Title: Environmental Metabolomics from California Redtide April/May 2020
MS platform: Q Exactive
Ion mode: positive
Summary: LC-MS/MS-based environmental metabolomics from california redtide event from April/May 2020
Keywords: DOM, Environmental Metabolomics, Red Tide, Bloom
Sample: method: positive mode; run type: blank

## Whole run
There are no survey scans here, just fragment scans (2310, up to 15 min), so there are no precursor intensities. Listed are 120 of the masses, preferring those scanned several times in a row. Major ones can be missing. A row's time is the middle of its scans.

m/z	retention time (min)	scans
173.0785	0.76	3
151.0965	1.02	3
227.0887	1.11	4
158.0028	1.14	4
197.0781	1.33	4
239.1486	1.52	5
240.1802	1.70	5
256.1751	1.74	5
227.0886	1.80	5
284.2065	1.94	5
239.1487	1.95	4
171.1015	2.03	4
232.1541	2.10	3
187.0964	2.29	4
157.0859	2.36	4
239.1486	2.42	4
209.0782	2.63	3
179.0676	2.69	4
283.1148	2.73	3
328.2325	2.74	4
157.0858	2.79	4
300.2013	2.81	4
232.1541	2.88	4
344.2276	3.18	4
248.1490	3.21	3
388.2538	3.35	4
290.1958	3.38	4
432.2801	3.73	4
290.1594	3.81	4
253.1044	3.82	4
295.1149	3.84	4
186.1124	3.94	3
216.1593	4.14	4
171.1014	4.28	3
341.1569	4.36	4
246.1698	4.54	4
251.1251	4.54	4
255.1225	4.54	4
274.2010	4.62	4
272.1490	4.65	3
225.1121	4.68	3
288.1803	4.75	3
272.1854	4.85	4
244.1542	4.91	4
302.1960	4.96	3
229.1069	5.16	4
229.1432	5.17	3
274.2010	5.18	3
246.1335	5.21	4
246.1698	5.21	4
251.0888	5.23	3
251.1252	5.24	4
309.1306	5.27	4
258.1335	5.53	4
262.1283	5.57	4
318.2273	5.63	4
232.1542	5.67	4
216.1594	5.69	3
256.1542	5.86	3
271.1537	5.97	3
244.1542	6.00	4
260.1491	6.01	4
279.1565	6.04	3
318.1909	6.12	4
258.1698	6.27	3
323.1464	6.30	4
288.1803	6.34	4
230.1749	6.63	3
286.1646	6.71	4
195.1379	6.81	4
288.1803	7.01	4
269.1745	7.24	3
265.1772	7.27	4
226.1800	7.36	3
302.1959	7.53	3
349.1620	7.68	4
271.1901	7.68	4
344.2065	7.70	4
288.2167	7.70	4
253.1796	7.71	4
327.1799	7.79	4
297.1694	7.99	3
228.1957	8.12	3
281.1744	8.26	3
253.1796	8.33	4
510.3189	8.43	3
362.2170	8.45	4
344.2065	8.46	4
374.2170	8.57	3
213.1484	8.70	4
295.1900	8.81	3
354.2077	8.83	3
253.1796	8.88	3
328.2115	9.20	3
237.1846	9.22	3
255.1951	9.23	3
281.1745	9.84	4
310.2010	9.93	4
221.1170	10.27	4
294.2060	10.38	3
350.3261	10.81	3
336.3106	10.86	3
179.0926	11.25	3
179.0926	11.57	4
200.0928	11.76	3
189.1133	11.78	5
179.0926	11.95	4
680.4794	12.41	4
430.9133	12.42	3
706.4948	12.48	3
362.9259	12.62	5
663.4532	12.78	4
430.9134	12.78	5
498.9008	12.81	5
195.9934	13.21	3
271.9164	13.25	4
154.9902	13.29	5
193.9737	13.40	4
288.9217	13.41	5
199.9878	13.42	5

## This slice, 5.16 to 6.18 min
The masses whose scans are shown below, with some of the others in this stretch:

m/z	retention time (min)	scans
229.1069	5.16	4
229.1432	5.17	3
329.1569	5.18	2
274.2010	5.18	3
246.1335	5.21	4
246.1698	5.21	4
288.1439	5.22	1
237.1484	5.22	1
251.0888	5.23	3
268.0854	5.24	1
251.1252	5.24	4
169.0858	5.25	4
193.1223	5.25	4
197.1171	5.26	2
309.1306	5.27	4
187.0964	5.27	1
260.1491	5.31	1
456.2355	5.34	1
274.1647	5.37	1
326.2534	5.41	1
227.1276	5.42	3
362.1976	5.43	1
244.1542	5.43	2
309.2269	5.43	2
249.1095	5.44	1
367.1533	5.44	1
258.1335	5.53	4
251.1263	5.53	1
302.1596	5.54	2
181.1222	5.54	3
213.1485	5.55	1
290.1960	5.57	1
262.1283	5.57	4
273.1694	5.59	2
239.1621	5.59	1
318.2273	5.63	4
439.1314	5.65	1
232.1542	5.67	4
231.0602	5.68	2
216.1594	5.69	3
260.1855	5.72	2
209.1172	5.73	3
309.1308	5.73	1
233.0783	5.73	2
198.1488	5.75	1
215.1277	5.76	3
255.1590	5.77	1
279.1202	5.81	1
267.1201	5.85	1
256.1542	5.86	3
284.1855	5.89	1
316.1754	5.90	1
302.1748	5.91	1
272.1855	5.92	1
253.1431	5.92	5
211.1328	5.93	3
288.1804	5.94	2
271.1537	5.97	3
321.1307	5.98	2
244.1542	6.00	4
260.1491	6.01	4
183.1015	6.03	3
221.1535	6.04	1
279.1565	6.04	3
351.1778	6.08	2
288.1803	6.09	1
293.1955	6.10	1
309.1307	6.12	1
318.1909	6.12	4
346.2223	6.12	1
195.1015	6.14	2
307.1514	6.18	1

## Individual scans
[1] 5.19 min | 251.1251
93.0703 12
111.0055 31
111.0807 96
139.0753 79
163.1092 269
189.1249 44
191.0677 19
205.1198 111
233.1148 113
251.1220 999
Neutral losses: H2O to 233.1148, CH2O2 to 205.1198. By mass alone: 111.0807 C7H11O+. No formula scored well. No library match.

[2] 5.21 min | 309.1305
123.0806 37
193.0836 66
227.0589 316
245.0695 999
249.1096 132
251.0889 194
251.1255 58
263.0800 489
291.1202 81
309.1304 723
Neutral losses: C2H4O2 to 249.1096. Ion C14H22NaO6+, likely [M+Na]+ of C14H22O6; structure open. Much of the strong signal is not assigned to this ion.

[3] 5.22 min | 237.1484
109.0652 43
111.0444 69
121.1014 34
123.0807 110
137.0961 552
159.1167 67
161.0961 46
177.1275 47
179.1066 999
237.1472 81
Ion C14H21O3+, likely [M+H]+ of C14H20O3; structure open.
Possible structures for C14H20O3 [M+H]+ (probability): CC(=O)C=C(C)C12OOC(C=C1C)CC2(C)C 39% | CC(=O)C=C(C)C12OC1(C)C1OC1CC2(C)C 7% | CC(=O)C=CC12OC1(C)C1(CCC2(C)C)CO1 5% | none of these 49%

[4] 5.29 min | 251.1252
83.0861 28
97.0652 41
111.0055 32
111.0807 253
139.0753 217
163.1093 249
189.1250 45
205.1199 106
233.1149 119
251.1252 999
Ion C12H20NaO4+, likely [M+Na]+ of C12H20O4; structure open.

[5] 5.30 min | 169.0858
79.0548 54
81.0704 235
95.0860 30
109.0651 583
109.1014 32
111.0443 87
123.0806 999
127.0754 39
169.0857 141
Ion formula C9H13O3+; adduct and structure open.

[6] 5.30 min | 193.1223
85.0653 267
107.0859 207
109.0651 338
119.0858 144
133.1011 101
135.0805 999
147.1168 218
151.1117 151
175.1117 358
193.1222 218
Neutral losses: H2O to 175.1117, C2H2O to 151.1117, CH2O2 to 147.1168, C2H4O2 to 133.1011. Ion C12H17O2+, likely [M+H]+ of C12H16O2; structure open.

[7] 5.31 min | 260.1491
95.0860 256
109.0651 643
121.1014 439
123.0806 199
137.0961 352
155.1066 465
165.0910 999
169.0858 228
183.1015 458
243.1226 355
Ion C12H22NO5+, likely [M+NH4]+ of C12H18O5; structure open.

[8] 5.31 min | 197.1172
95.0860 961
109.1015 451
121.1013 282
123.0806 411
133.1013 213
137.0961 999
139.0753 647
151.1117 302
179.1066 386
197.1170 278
Ion formula C11H17O3+; adduct and structure open.

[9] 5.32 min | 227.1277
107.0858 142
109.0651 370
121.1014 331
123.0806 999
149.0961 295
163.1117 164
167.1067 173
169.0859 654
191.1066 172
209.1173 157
Ion C12H19O4+, likely [M+H]+ of C12H18O4; structure open.

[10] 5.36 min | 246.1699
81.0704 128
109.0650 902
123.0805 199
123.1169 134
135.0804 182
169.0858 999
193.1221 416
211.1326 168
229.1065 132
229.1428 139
Appears at about the same time as scan 4, and together they fit one molecule, C12H20O4, as [M+Na]+ there and [M+NH4]+ here. The ion is then C12H24NO4+.

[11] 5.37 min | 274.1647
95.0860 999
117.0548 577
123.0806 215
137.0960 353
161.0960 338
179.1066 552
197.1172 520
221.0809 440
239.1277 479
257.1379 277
Ion C13H24NO5+, likely [M+NH4]+ of C13H20O5; structure open.

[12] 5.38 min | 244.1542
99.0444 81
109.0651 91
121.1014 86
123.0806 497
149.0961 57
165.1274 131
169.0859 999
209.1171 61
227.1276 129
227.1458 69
Ion C12H22NO4+, likely [M+NH4]+ of C12H18O4; structure open.

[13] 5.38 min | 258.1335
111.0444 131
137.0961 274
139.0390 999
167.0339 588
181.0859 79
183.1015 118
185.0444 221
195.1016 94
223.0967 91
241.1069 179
Ion C12H20NO5+, likely [M+NH4]+ of C12H16O5; structure open.

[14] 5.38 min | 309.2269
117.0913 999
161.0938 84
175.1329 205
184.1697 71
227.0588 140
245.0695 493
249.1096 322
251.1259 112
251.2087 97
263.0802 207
Ion formula probably C15H33O6+. A better scan would help confirm this.

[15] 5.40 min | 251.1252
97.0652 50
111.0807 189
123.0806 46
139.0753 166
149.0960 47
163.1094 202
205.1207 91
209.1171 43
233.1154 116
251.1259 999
Ion C12H20NaO4+, likely [M+Na]+ of C12H20O4; structure open.

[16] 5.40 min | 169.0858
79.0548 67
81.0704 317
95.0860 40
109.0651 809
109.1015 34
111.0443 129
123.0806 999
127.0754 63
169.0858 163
Ion formula C9H13O3+; adduct and structure open.

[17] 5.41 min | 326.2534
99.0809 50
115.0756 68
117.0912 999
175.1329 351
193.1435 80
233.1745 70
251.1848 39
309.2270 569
Neutral losses: NH3 to 309.2270. Tentatively PPG (5), CC(O)COC(C)COC(C)COC(C)COC(C)CO or a related isomer (C15H32O6, [M+NH4]+). Class: Organooxygen compounds.
Possible structures for C15H32O6 [M+NH4]+ (probability): PPG (5), CC(O)COC(C)COC(C)COC(C)COC(C)CO 33% | OCCCOCCCOCCCOCCCOCCCO 22% | CC(O)COCC(C)OCC(C)OCC(C)OCC(C)O (in silico) 6% | CC(O)COC(C)COCC(C)OCC(C)OCC(C)O 4% | CC(O)COCC(C)OC(C)COCC(C)OC(C)CO 3% | none of these 32%

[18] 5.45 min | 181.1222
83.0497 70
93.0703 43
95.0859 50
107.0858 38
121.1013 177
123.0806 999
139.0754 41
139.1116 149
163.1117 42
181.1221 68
Ion formula C11H17O2+; adduct and structure open.

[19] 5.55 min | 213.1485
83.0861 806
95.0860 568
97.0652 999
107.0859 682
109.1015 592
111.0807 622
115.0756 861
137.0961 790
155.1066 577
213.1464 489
Ion C12H21O3+, likely [M+H]+ of C12H20O3; structure open.

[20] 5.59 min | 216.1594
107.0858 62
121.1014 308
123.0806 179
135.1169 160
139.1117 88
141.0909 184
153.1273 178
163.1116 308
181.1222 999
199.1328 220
Ion C11H22NO3+, likely [M+NH4]+ of C11H18O3; structure open.
Possible structures for C11H18O3 [M+NH4]+ (probability): 5-(6-oxoheptyl)oxolan-2-one, CC(=O)CCCCCC1CCC(=O)O1 30% | undecane-2,5,10-trione, CC(=O)CCCCC(=O)CCC(C)=O 12% | CC(=O)CCCCC1OC(=O)CC1C (in silico) 4% | none of these 54%

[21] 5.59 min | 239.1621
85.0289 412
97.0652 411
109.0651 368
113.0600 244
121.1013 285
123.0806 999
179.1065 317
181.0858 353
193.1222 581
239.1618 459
No formula scored well. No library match.

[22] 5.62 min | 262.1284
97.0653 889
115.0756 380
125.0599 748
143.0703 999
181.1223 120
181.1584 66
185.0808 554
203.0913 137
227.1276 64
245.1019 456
Ion C11H20NO6+, likely [M+NH4]+ of C11H16O6; structure open.

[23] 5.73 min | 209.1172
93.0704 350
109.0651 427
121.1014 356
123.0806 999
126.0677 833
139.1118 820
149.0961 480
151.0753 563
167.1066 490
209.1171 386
Ion formula C12H17O3+; adduct and structure open.

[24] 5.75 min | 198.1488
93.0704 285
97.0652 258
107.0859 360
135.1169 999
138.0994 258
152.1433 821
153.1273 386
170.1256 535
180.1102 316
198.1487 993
Ion formula C11H20NO2+; adduct and structure open.
Possible structures for C11H19NO2 [M+H]+ (probability): azacyclododecane-2,12-dione, O=C1CCCCCCCCCC(=O)N1 11% | none of these 89%

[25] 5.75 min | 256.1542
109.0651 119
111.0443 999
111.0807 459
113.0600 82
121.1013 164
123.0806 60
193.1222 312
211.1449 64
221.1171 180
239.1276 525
Ion C13H22NO4+, likely [M+NH4]+ of C13H18O4; structure open.

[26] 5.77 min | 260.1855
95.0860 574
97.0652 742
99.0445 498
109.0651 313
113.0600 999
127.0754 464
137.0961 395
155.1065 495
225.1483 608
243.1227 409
Ion C13H26NO4+, likely [M+NH4]+ of C13H22O4; structure open.

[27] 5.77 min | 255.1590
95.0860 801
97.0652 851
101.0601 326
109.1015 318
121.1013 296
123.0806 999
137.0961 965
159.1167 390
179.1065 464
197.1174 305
Ion formula C14H23O4+; adduct and structure open.

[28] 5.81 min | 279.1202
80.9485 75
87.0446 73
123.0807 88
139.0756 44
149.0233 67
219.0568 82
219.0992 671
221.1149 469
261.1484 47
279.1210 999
Ion formula C13H20NaO5+; adduct and structure open. This ion alone may not settle the call.

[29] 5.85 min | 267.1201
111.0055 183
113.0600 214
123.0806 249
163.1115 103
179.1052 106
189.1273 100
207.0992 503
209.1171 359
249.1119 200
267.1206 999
Ion formula C12H20NaO5+; adduct and structure open. This ion alone may not settle the call.

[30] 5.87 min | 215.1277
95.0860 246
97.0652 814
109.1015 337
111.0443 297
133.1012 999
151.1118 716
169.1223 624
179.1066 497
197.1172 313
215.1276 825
Ion C11H19O4+, likely [M+H]+ of C11H18O4; structure open.

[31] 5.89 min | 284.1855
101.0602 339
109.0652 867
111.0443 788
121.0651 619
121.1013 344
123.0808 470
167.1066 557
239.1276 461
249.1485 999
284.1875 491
Ion C15H26NO4+, likely [M+NH4]+ of C15H22O4; structure open.

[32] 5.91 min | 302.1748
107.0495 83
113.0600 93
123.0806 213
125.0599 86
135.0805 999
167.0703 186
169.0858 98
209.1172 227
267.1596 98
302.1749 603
Ion C18H24NO3+, likely [M+NH4]+ of C18H20O3; structure open. Class: Benzene and substituted derivatives.

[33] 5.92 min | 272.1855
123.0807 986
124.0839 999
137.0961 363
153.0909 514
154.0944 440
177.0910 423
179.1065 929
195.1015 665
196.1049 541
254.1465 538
Ion C14H26NO4+, likely [M+NH4]+ of C14H22O4; structure open.

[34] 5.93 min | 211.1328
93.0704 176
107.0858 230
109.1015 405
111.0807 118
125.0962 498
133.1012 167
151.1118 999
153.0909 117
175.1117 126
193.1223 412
Ion C12H19O3+, likely [M+H]+ of C12H18O3; structure open.

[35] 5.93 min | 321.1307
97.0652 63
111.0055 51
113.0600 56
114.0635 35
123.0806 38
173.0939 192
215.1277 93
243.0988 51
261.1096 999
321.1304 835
Ion C15H22NaO6+, likely [M+Na]+ of C15H22O6; structure open.

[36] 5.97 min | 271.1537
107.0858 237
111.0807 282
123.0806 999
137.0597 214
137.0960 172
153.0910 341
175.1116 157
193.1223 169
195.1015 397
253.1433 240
Neutral losses: H2O to 253.1433. Ion C14H23O5+, likely [M+H]+ of C14H22O5; structure open.

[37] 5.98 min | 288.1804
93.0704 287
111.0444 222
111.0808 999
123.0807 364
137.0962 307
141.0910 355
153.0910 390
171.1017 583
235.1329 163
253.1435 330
Comes out with scan 36, and together they fit one molecule, C14H22O5, as [M+H]+ there and [M+NH4]+ here. That would make the ion C14H26NO5+.

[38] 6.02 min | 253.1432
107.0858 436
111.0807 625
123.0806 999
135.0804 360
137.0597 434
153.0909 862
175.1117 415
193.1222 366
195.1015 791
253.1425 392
Ion formula C14H21O4+; adduct and structure open.

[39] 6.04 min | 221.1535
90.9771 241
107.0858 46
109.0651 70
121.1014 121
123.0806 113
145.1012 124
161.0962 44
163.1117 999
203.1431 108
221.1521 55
Ion formula C14H21O2+; adduct and structure open.

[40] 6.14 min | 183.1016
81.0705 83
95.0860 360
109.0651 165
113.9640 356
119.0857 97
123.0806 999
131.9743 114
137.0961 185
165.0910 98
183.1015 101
Ion C10H15O3+, likely [M+H]+ of C10H14O3; structure open.

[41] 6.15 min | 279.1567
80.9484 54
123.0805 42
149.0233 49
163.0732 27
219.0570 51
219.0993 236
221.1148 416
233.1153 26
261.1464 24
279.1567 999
Ion C14H24NaO4+, likely [M+Na]+ of C14H24O4; structure open.

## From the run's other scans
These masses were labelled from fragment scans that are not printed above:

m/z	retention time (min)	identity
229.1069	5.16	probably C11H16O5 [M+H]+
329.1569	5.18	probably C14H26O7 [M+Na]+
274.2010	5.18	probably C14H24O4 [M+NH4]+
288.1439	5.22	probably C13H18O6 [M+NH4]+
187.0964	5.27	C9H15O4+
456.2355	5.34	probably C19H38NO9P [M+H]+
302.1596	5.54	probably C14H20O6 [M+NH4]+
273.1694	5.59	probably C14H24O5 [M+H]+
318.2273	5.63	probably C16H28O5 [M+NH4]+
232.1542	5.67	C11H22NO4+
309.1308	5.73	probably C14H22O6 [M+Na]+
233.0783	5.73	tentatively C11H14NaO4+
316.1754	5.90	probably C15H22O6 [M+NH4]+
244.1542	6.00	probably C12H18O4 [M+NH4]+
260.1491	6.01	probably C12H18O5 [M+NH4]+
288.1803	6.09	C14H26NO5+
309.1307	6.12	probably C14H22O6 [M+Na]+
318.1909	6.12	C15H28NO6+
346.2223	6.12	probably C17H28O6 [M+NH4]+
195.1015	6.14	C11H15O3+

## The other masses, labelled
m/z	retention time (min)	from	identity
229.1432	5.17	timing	probably [M+H]+ of the molecule that gives 246.1698 (C12H20O4)
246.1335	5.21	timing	probably [M+NH4]+ of the molecule that gives 229.1069 (C11H16O5)
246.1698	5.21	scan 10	probably C12H20O4 [M+NH4]+
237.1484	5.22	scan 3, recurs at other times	probably C14H20O3 [M+H]+ (perhaps background, or a peak's tail)
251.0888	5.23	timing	probably [M+Na]+ of the molecule that gives 229.1069 (C11H16O5)
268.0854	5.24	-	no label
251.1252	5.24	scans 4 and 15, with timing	probably [M+Na]+ of the molecule that gives 246.1698 (C12H20O4)
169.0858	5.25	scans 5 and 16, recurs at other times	C9H13O3+ (perhaps background, or a peak's tail)
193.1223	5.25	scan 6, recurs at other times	probably C12H16O2 [M+H]+ (perhaps background, or a peak's tail)
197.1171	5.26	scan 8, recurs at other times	C11H17O3+ (perhaps background, or a peak's tail)
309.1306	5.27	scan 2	probably C14H22O6 [M+Na]+ (the spectrum may be mixed)
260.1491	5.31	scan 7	probably C12H18O5 [M+NH4]+
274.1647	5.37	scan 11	probably C13H20O5 [M+NH4]+
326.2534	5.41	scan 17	tentatively PPG (5) or an isomer, C15H32O6 [M+NH4]+, usually a lab contaminant
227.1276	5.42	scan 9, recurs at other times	probably C12H18O4 [M+H]+ (perhaps background, or a peak's tail)
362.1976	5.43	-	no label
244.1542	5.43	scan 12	probably C12H18O4 [M+NH4]+
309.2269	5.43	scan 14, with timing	probably [M+H]+ of the molecule that gives 326.2534 (tentatively PPG (5) or an isomer), usually a lab contaminant
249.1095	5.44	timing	probably [M+Na]+ of the molecule that gives 244.1542 (C12H18O4)
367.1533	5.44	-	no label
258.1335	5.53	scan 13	probably C12H16O5 [M+NH4]+
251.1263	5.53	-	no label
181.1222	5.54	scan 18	C11H17O2+
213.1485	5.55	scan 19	probably C12H20O3 [M+H]+
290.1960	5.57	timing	probably [M+NH4]+ of the molecule that gives 273.1694 (C14H24O5)
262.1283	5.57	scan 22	probably C11H16O6 [M+NH4]+
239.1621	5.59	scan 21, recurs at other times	no label (perhaps background, or a peak's tail)
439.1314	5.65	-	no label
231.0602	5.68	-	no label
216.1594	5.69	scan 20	probably C11H18O3 [M+NH4]+
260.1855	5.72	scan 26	probably C13H22O4 [M+NH4]+
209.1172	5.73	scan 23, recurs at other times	C12H17O3+ (perhaps background, or a peak's tail)
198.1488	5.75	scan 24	C11H20NO2+
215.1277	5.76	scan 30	probably C11H18O4 [M+H]+
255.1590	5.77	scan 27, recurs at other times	C14H23O4+ (perhaps background, or a peak's tail)
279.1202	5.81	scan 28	probably C13H20NaO5+
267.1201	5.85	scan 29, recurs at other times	probably C12H20NaO5+ (perhaps background, or a peak's tail)
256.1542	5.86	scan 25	probably C13H18O4 [M+NH4]+
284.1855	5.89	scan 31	probably C15H22O4 [M+NH4]+
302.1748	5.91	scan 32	probably C18H20O3 [M+NH4]+
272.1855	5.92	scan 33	probably C14H22O4 [M+NH4]+
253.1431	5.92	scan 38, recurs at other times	C14H21O4+ (perhaps background, or a peak's tail)
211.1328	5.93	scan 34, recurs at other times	probably C12H18O3 [M+H]+ (perhaps background, or a peak's tail)
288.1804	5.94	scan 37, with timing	probably [M+NH4]+ of the molecule that gives 271.1537 (C14H22O5)
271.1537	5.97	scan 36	probably C14H22O5 [M+H]+
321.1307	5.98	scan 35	probably C15H22O6 [M+Na]+
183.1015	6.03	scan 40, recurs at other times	probably C10H14O3 [M+H]+ (perhaps background, or a peak's tail)
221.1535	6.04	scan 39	C14H21O2+
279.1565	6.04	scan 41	probably C14H24O4 [M+Na]+
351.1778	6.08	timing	probably [M+Na]+ of the molecule that gives 346.2223 (C17H28O6)
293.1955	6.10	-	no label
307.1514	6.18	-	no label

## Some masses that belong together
- At 5.16 min, 3 masses probably come from one molecule, C11H16O5: 229.1069 [M+H]+, 251.0888 [M+Na]+ and 246.1335 [M+NH4]+.
- At 5.21 min, 3 masses probably come from one molecule, C12H20O4: 246.1698 [M+NH4]+, 229.1432 [M+H]+ and 251.1252 [M+Na]+.
- At 5.41 min, 2 masses probably come from one molecule, tentatively PPG (5) or an isomer (C15H32O6), usually a lab contaminant: 326.2534 [M+NH4]+ and 309.2269 [M+H]+.
- At 5.43 min, 2 masses probably come from one molecule, C12H18O4: 244.1542 [M+NH4]+ and 249.1095 [M+Na]+.
- At 5.59 min, 2 masses probably come from one molecule, C14H24O5: 273.1694 [M+H]+ and 290.1960 [M+NH4]+.
- At 5.97 min, 2 masses probably come from one molecule, C14H22O5: 271.1537 [M+H]+ and 288.1804 [M+NH4]+.
- At 6.12 min, 2 masses probably come from one molecule, C17H28O6: 346.2223 [M+NH4]+ and 351.1778 [M+Na]+.